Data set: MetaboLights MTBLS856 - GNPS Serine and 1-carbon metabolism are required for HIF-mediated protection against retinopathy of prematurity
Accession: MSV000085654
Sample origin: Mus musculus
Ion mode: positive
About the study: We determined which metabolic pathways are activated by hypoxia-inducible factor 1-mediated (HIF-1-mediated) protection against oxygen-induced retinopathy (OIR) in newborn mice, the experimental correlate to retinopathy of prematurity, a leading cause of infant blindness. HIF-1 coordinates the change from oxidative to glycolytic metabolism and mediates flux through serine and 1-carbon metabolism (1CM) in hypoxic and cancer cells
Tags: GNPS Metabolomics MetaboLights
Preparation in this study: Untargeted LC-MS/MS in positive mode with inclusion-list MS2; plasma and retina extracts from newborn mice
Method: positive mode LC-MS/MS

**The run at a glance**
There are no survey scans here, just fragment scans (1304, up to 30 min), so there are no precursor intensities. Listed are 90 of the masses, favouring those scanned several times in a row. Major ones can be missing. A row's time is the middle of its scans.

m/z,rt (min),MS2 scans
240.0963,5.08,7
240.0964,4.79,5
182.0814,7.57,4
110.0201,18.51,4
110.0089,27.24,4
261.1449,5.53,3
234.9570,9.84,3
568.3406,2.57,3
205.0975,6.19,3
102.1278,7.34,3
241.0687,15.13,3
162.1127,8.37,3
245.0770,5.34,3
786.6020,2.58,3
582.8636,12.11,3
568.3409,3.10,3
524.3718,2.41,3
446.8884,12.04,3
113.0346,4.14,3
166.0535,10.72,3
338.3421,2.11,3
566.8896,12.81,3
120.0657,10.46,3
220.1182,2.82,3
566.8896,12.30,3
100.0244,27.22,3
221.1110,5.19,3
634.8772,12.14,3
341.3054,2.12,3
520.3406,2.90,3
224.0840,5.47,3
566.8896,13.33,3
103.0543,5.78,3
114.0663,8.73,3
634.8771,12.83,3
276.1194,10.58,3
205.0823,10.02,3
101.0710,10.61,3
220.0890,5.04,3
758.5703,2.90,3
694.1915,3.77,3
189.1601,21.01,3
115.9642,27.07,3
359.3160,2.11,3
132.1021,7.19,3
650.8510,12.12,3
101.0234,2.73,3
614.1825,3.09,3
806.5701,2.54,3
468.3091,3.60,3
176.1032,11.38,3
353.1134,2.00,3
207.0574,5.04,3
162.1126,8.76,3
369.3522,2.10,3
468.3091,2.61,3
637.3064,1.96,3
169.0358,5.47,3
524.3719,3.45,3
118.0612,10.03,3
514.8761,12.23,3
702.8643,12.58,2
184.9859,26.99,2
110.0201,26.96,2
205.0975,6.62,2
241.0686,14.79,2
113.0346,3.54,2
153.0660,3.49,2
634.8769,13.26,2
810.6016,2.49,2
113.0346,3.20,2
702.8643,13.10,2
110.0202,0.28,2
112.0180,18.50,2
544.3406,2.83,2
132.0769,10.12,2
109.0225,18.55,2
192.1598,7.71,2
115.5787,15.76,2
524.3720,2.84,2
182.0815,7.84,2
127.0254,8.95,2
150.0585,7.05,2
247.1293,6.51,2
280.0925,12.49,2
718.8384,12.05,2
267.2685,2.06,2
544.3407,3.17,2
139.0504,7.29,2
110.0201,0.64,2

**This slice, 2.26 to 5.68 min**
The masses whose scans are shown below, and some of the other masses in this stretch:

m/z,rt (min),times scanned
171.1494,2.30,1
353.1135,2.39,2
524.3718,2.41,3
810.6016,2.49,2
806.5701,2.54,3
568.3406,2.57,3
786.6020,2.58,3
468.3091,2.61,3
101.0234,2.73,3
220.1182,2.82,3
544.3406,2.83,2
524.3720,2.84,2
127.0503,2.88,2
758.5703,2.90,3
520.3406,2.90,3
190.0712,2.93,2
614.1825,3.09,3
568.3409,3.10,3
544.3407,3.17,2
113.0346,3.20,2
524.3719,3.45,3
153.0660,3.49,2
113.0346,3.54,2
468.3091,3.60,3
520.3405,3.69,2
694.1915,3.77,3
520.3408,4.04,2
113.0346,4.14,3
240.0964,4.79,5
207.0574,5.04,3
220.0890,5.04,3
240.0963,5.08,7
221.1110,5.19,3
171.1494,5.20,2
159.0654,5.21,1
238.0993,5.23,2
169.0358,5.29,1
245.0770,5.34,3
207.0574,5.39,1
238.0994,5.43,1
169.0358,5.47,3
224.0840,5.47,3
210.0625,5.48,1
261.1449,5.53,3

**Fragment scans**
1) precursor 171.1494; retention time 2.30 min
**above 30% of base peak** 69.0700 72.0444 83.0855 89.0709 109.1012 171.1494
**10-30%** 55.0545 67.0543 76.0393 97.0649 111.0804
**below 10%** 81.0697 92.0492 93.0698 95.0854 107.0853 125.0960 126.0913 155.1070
Tentatively 3-Cyclohexyl-1,1-dimethylurea, CN(C)C(=O)NC1CCCCC1 (C9H18N2O, [M+H]+).
Structure candidates for C9H18N2O [M+H]+, most likely first:
3-Cyclohexyl-1,1-dimethylurea, CN(C)C(=O)NC1CCCCC1 0.58
not listed 0.42
Peak assignments:
171.1494 C9H19N2O+ (precursor)
126.0913 C7H12NO+
125.0960 C8H13O+
111.0804 C7H11O+
109.1012 C8H13+
97.0649 C6H9O+
93.0698 C7H9+
89.0709 C3H9N2O+
83.0855 C6H11+
81.0697 C6H9+
72.0444 C3H6NO+
69.0700 C5H9+
67.0543 C5H7+
55.0545 C4H7+

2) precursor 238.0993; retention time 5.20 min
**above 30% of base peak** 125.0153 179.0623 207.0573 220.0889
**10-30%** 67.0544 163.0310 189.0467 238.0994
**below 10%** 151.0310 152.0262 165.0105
Putatively Ketamine (C13H16ClNO, [M+H]+): CNC1(c2ccccc2Cl)CCCCC1=O. (Benzene and substituted derivatives).
Peak assignments:
238.0994 C13H17ClNO+ (precursor)
220.0889 C13H15ClN+
207.0573 C12H12ClO+
189.0467 C12H10Cl+
179.0623 C11H12Cl+
165.0105 C9H6ClO+
163.0310 C10H8Cl+
152.0262 C8H7ClN+
151.0310 C9H8Cl+
125.0153 C7H6Cl+ chlorobenzyl
67.0544 C5H7+

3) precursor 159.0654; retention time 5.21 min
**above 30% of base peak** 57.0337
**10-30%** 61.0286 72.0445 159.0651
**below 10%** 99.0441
Composition C7H11O4+; not identified further.
Structure candidates, most likely first:
(3-acetyloxy-2-hydroxypropyl) acetate, CC(=O)OCC(O)COC(C)=O as [M+H-H2O]+ 0.12
Glyceryl diacetate, CC(=O)OCC(CO)OC(C)=O as [M+H-H2O]+ 0.11
2-acetyloxyprop-1-enyl acetate, CC(=O)OC=C(C)OC(C)=O as [M+H]+ 0.04
not listed 0.73
Peak assignments:
159.0651 C7H11O4+ (precursor)
61.0286 C2H5O2+
57.0337 C3H5O+

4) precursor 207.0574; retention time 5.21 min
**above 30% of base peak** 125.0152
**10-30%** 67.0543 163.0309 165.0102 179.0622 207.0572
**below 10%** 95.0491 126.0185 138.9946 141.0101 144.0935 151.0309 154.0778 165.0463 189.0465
Composition C12H12ClO+; not identified further. May be an in-source fragment.
Peak assignments:
207.0572 C12H12ClO+ (precursor)
189.0465 C12H10Cl+
179.0622 C11H12Cl+
165.0102 C9H6ClO+
163.0309 C10H8Cl+
151.0309 C9H8Cl+
141.0101 C7H6ClO+
138.9946 C7H4ClO+
125.0152 C7H6Cl+
67.0543 C5H7+

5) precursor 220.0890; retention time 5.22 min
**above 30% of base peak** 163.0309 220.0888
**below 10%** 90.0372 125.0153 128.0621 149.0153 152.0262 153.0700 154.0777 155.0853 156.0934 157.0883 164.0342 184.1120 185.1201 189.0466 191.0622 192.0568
Composition C13H15ClN+; not identified further. Class: Benzene and substituted derivatives.
Peak assignments:
220.0888 C13H15ClN+ (precursor)
192.0568 C11H11ClN+
191.0622 C12H12Cl+
189.0466 C12H10Cl+
163.0309 C10H8Cl+
156.0934 C12H12+•
152.0262 C8H7ClN+
149.0153 C9H6Cl+
125.0153 C7H6Cl+

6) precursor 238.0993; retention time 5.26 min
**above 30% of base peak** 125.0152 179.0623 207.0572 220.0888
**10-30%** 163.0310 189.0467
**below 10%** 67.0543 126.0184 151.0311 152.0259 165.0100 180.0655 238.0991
[M+H]+ of Ketamine (C13H16ClNO); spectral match. c1ccc(C2(NC)CCCCC2=O)c(Cl)c1. Class: Benzenoids > Benzene and substituted derivatives.
Peak assignments:
238.0991 C13H17ClNO+ (precursor)
220.0888 C13H15ClN+
207.0572 C12H12ClO+
189.0467 C12H10Cl+
179.0623 C11H12Cl+
165.0100 C9H6ClO+
163.0310 C10H8Cl+
152.0259 C8H7ClN+
151.0311 C9H8Cl+
125.0152 C7H6Cl+ chlorobenzyl
67.0543 C5H7+

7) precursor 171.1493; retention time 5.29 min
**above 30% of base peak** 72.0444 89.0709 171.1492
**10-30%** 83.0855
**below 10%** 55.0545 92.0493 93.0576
Likely formula C9H18N2O ([M+H]+, ion C9H19N2O+).
Structure candidates for C9H18N2O [M+H]+, most likely first:
3-Cyclohexyl-1,1-dimethylurea, CN(C)C(=O)NC1CCCCC1 0.28
not listed 0.72
Peak assignments:
171.1492 C9H19N2O+ (precursor)
92.0493 C6H6N+
89.0709 C3H9N2O+
83.0855 C6H11+
72.0444 C3H6NO+
55.0545 C4H7+

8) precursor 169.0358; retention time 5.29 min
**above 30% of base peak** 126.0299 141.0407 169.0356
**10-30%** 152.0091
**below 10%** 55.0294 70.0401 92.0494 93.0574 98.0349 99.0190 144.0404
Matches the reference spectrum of Uric acid. Formula C5H4N4O3, ion [M+H]+, structure O=c1[nH]c(=O)c2[nH]c(=O)[nH]c2[nH]1. (Organoheterocyclic compounds / Imidazopyrimidines).
Peak assignments:
169.0356 C5H5N4O3+ (precursor)
141.0407 C4H5N4O2+
126.0299 C4H4N3O2+
99.0190 C3H3N2O2+
98.0349 C3H4N3O+
55.0294 C2H3N2+

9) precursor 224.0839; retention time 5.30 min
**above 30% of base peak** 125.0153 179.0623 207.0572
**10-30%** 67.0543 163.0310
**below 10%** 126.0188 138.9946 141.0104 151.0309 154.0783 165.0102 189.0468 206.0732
Putatively Norketamine (C12H14ClNO, [M+H]+): NC1(c2ccccc2Cl)CCCCC1=O. (Benzenoids / Benzene and substituted derivatives).
Peak assignments:
207.0572 C12H12ClO+
206.0732 C12H13ClN+
189.0468 C12H10Cl+
179.0623 C11H12Cl+
165.0102 C9H6ClO+
163.0310 C10H8Cl+
151.0309 C9H8Cl+
141.0104 C7H6ClO+
138.9946 C7H4ClO+
125.0153 C7H6Cl+ chlorobenzyl
67.0543 C5H7+

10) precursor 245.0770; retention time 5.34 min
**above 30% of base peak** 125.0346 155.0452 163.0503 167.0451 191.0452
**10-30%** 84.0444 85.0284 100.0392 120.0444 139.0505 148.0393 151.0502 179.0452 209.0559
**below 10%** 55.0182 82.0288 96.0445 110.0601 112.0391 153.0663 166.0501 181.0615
C9H12N2O6, seen as [M+H]+. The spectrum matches Pseudouridine, OCC1OC(c2cnc(O)nc2O)C(O)C1O (MSI level 2). Class: Nucleosides, nucleotides, and analogues > Nucleoside and nucleotide analogues.
Peak assignments:
209.0559 C9H9N2O4+
191.0452 C9H7N2O3+
181.0615 C8H9N2O3+
179.0452 C8H7N2O3+
167.0451 C7H7N2O3+
166.0501 C8H8NO3+
163.0503 C8H7N2O2+
155.0452 C6H7N2O3+
153.0663 C7H9N2O2+
151.0502 C7H7N2O2+
148.0393 C8H6NO2+
139.0505 C6H7N2O2+
125.0346 C5H5N2O2+
120.0444 C7H6NO+
112.0391 C5H6NO2+
110.0601 C6H8NO+
100.0392 C4H6NO2+
96.0445 C5H6NO+
85.0284 C4H5O2+
84.0444 C4H6NO+
82.0288 C4H4NO+
55.0182 C3H3O+

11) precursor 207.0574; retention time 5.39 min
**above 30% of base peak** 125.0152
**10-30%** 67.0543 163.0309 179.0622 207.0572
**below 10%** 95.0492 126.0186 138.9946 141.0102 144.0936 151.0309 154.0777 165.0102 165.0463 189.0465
Composition C12H12ClO+; not identified further. May be an in-source fragment.
Peak assignments:
207.0572 C12H12ClO+ (precursor)
189.0465 C12H10Cl+
179.0622 C11H12Cl+
165.0102 C9H6ClO+
163.0309 C10H8Cl+
151.0309 C9H8Cl+
141.0102 C7H6ClO+
138.9946 C7H4ClO+
125.0152 C7H6Cl+
95.0492 C6H7O+
67.0543 C5H7+

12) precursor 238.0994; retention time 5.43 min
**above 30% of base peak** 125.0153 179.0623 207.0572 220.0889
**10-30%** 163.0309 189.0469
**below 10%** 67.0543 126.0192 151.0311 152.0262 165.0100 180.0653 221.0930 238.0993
[M+H]+ of Ketamine (C13H16ClNO); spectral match. CNC1(c2ccccc2Cl)CCCCC1=O. Compound class: Benzenoids > Benzene and substituted derivatives.
Peak assignments:
238.0993 C13H17ClNO+ (precursor)
220.0889 C13H15ClN+
207.0572 C12H12ClO+
189.0469 C12H10Cl+
179.0623 C11H12Cl+
165.0100 C9H6ClO+
163.0309 C10H8Cl+
152.0262 C8H7ClN+
151.0311 C9H8Cl+
125.0153 C7H6Cl+ chlorobenzyl
67.0543 C5H7+

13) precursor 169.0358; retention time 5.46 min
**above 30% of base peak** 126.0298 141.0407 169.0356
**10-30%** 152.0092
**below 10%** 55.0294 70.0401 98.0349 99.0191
Neutral formula C5H4N4O3 ([M+H]+); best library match Uric acid, SMILES O=c1[nH]c(=O)c2[nH]c(=O)[nH]c2[nH]1. (Imidazopyrimidines).
Peak assignments:
169.0356 C5H5N4O3+ (precursor)
141.0407 C4H5N4O2+
126.0298 C4H4N3O2+
99.0191 C3H3N2O2+
98.0349 C3H4N3O+

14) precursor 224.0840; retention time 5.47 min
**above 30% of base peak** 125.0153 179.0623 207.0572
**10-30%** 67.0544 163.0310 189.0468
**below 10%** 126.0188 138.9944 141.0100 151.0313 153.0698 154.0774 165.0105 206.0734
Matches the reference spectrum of Norketamine. Formula C12H14ClNO, ion [M+H]+, structure NC1(c2ccccc2Cl)CCCCC1=O. Belongs to Benzene and substituted derivatives.
Peak assignments:
207.0572 C12H12ClO+
206.0734 C12H13ClN+
189.0468 C12H10Cl+
179.0623 C11H12Cl+
165.0105 C9H6ClO+
163.0310 C10H8Cl+
151.0313 C9H8Cl+
141.0100 C7H6ClO+
138.9944 C7H4ClO+
125.0153 C7H6Cl+ chlorobenzyl
67.0544 C5H7+

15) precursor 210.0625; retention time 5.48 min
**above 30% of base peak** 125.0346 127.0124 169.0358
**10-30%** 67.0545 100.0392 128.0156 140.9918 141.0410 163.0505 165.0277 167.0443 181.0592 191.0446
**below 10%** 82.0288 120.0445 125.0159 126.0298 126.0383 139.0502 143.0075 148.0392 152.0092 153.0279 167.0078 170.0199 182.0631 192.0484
Best ion formula, uncertain: C7H8N5O3+.
Peak assignments:
191.0446 C7H5N5O2+•
181.0592 C6H7N5O2+•
169.0358 C5H5N4O3+
165.0277 C5H3N5O2+•
141.0410 C4H5N4O2+
139.0502 C6H7N2O2+
126.0298 C4H4N3O2+
125.0346 C5H5N2O2+
100.0392 C4H6NO2+
82.0288 C4H4NO+

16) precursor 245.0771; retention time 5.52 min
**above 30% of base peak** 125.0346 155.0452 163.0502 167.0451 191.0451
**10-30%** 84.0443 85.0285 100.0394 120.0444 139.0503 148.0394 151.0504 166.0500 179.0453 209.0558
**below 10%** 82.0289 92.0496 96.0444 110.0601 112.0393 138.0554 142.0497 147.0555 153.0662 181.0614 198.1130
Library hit: Pseudouridine; C9H12N2O6; [M+H]+; OCC1OC(c2cnc(O)nc2O)C(O)C1O. Class: Nucleosides, nucleotides, and analogues > Nucleoside and nucleotide analogues.
Peak assignments:
209.0558 C9H9N2O4+
191.0451 C9H7N2O3+
181.0614 C8H9N2O3+
179.0453 C8H7N2O3+
167.0451 C7H7N2O3+
166.0500 C8H8NO3+
163.0502 C8H7N2O2+
155.0452 C6H7N2O3+
153.0662 C7H9N2O2+
151.0504 C7H7N2O2+
148.0394 C8H6NO2+
147.0555 C8H7N2O+
139.0503 C6H7N2O2+
138.0554 C7H8NO2+
125.0346 C5H5N2O2+
120.0444 C7H6NO+
112.0393 C5H6NO2+
110.0601 C6H8NO+
100.0394 C4H6NO2+
96.0444 C5H6NO+
92.0496 C6H6N+
85.0285 C4H5O2+
84.0443 C4H6NO+
82.0289 C4H4NO+

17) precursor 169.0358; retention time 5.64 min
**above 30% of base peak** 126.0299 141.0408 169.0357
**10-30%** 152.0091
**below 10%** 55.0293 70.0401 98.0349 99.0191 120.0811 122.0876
[M+H]+, C5H4N4O3, O=c1[nH]c(=O)c2[nH]c(=O)[nH]c2[nH]1, Uric acid [level 2]. Belongs to Imidazopyrimidines.
Peak assignments:
169.0357 C5H5N4O3+ (precursor)
141.0408 C4H5N4O2+
126.0299 C4H4N3O2+
98.0349 C3H4N3O+

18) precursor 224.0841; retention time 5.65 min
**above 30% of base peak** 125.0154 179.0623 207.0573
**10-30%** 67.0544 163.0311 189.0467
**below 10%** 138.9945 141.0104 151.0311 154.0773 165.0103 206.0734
C12H14ClNO, seen as [M+H]+. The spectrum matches Norketamine, NC1(c2ccccc2Cl)CCCCC1=O (MSI level 2). Belongs to Benzenoids > Benzene and substituted derivatives.
Peak assignments:
207.0573 C12H12ClO+
206.0734 C12H13ClN+
189.0467 C12H10Cl+
179.0623 C11H12Cl+
165.0103 C9H6ClO+
163.0311 C10H8Cl+
151.0311 C9H8Cl+
141.0104 C7H6ClO+
138.9945 C7H4ClO+
125.0154 C7H6Cl+ chlorobenzyl
67.0544 C5H7+

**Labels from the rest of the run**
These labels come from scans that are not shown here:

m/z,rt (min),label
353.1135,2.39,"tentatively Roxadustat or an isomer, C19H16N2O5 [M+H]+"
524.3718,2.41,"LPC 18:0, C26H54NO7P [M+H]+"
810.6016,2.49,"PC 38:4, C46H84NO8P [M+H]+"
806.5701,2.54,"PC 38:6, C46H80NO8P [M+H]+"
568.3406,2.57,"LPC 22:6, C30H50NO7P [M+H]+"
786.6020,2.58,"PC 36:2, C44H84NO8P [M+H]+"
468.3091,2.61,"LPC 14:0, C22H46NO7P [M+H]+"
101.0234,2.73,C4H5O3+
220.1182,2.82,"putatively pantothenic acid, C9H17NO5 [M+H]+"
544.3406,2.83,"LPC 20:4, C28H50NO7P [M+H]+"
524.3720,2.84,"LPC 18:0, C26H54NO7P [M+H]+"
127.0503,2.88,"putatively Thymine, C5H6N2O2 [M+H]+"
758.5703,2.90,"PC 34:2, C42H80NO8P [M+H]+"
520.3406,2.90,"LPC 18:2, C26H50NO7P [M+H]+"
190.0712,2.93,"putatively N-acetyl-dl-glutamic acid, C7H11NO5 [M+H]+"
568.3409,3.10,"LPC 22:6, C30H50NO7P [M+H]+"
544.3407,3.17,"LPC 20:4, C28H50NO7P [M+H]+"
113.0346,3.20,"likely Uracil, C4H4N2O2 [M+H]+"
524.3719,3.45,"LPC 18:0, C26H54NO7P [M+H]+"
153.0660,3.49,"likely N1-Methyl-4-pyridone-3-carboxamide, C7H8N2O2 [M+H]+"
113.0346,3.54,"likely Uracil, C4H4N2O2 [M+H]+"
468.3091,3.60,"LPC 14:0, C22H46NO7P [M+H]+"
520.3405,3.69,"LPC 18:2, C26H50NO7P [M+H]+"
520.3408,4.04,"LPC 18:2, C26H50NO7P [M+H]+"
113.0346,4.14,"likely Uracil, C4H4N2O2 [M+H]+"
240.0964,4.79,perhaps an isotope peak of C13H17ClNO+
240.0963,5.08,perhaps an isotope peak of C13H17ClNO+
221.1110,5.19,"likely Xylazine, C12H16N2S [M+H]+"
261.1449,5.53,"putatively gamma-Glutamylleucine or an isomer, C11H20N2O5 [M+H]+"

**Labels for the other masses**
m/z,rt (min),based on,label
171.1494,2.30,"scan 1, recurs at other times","tentatively 3-Cyclohexyl-1,1-dimethylurea, C9H18N2O [M+H]+ (perhaps background, or a peak's tail)"
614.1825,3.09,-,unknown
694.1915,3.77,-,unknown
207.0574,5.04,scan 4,C12H12ClO+
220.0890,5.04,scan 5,C13H15ClN+
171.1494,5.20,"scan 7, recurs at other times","probably C9H18N2O [M+H]+ (perhaps background, or a peak's tail)"
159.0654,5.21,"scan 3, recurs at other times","C7H11O4+ (perhaps background, or a peak's tail)"
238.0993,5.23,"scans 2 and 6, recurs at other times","putatively Ketamine, C13H16ClNO [M+H]+ (perhaps background, or a peak's tail)"
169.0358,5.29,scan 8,"putatively Uric acid, C5H4N4O3 [M+H]+"
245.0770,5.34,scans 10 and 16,"putatively Pseudouridine, C9H12N2O6 [M+H]+"
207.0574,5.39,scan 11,C12H12ClO+
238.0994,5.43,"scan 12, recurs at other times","putatively Ketamine, C13H16ClNO [M+H]+ (perhaps background, or a peak's tail)"
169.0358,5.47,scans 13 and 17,"putatively Uric acid, C5H4N4O3 [M+H]+"
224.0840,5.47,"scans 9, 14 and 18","putatively Norketamine, C12H14ClNO [M+H]+"
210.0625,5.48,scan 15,tentatively C7H8N5O3+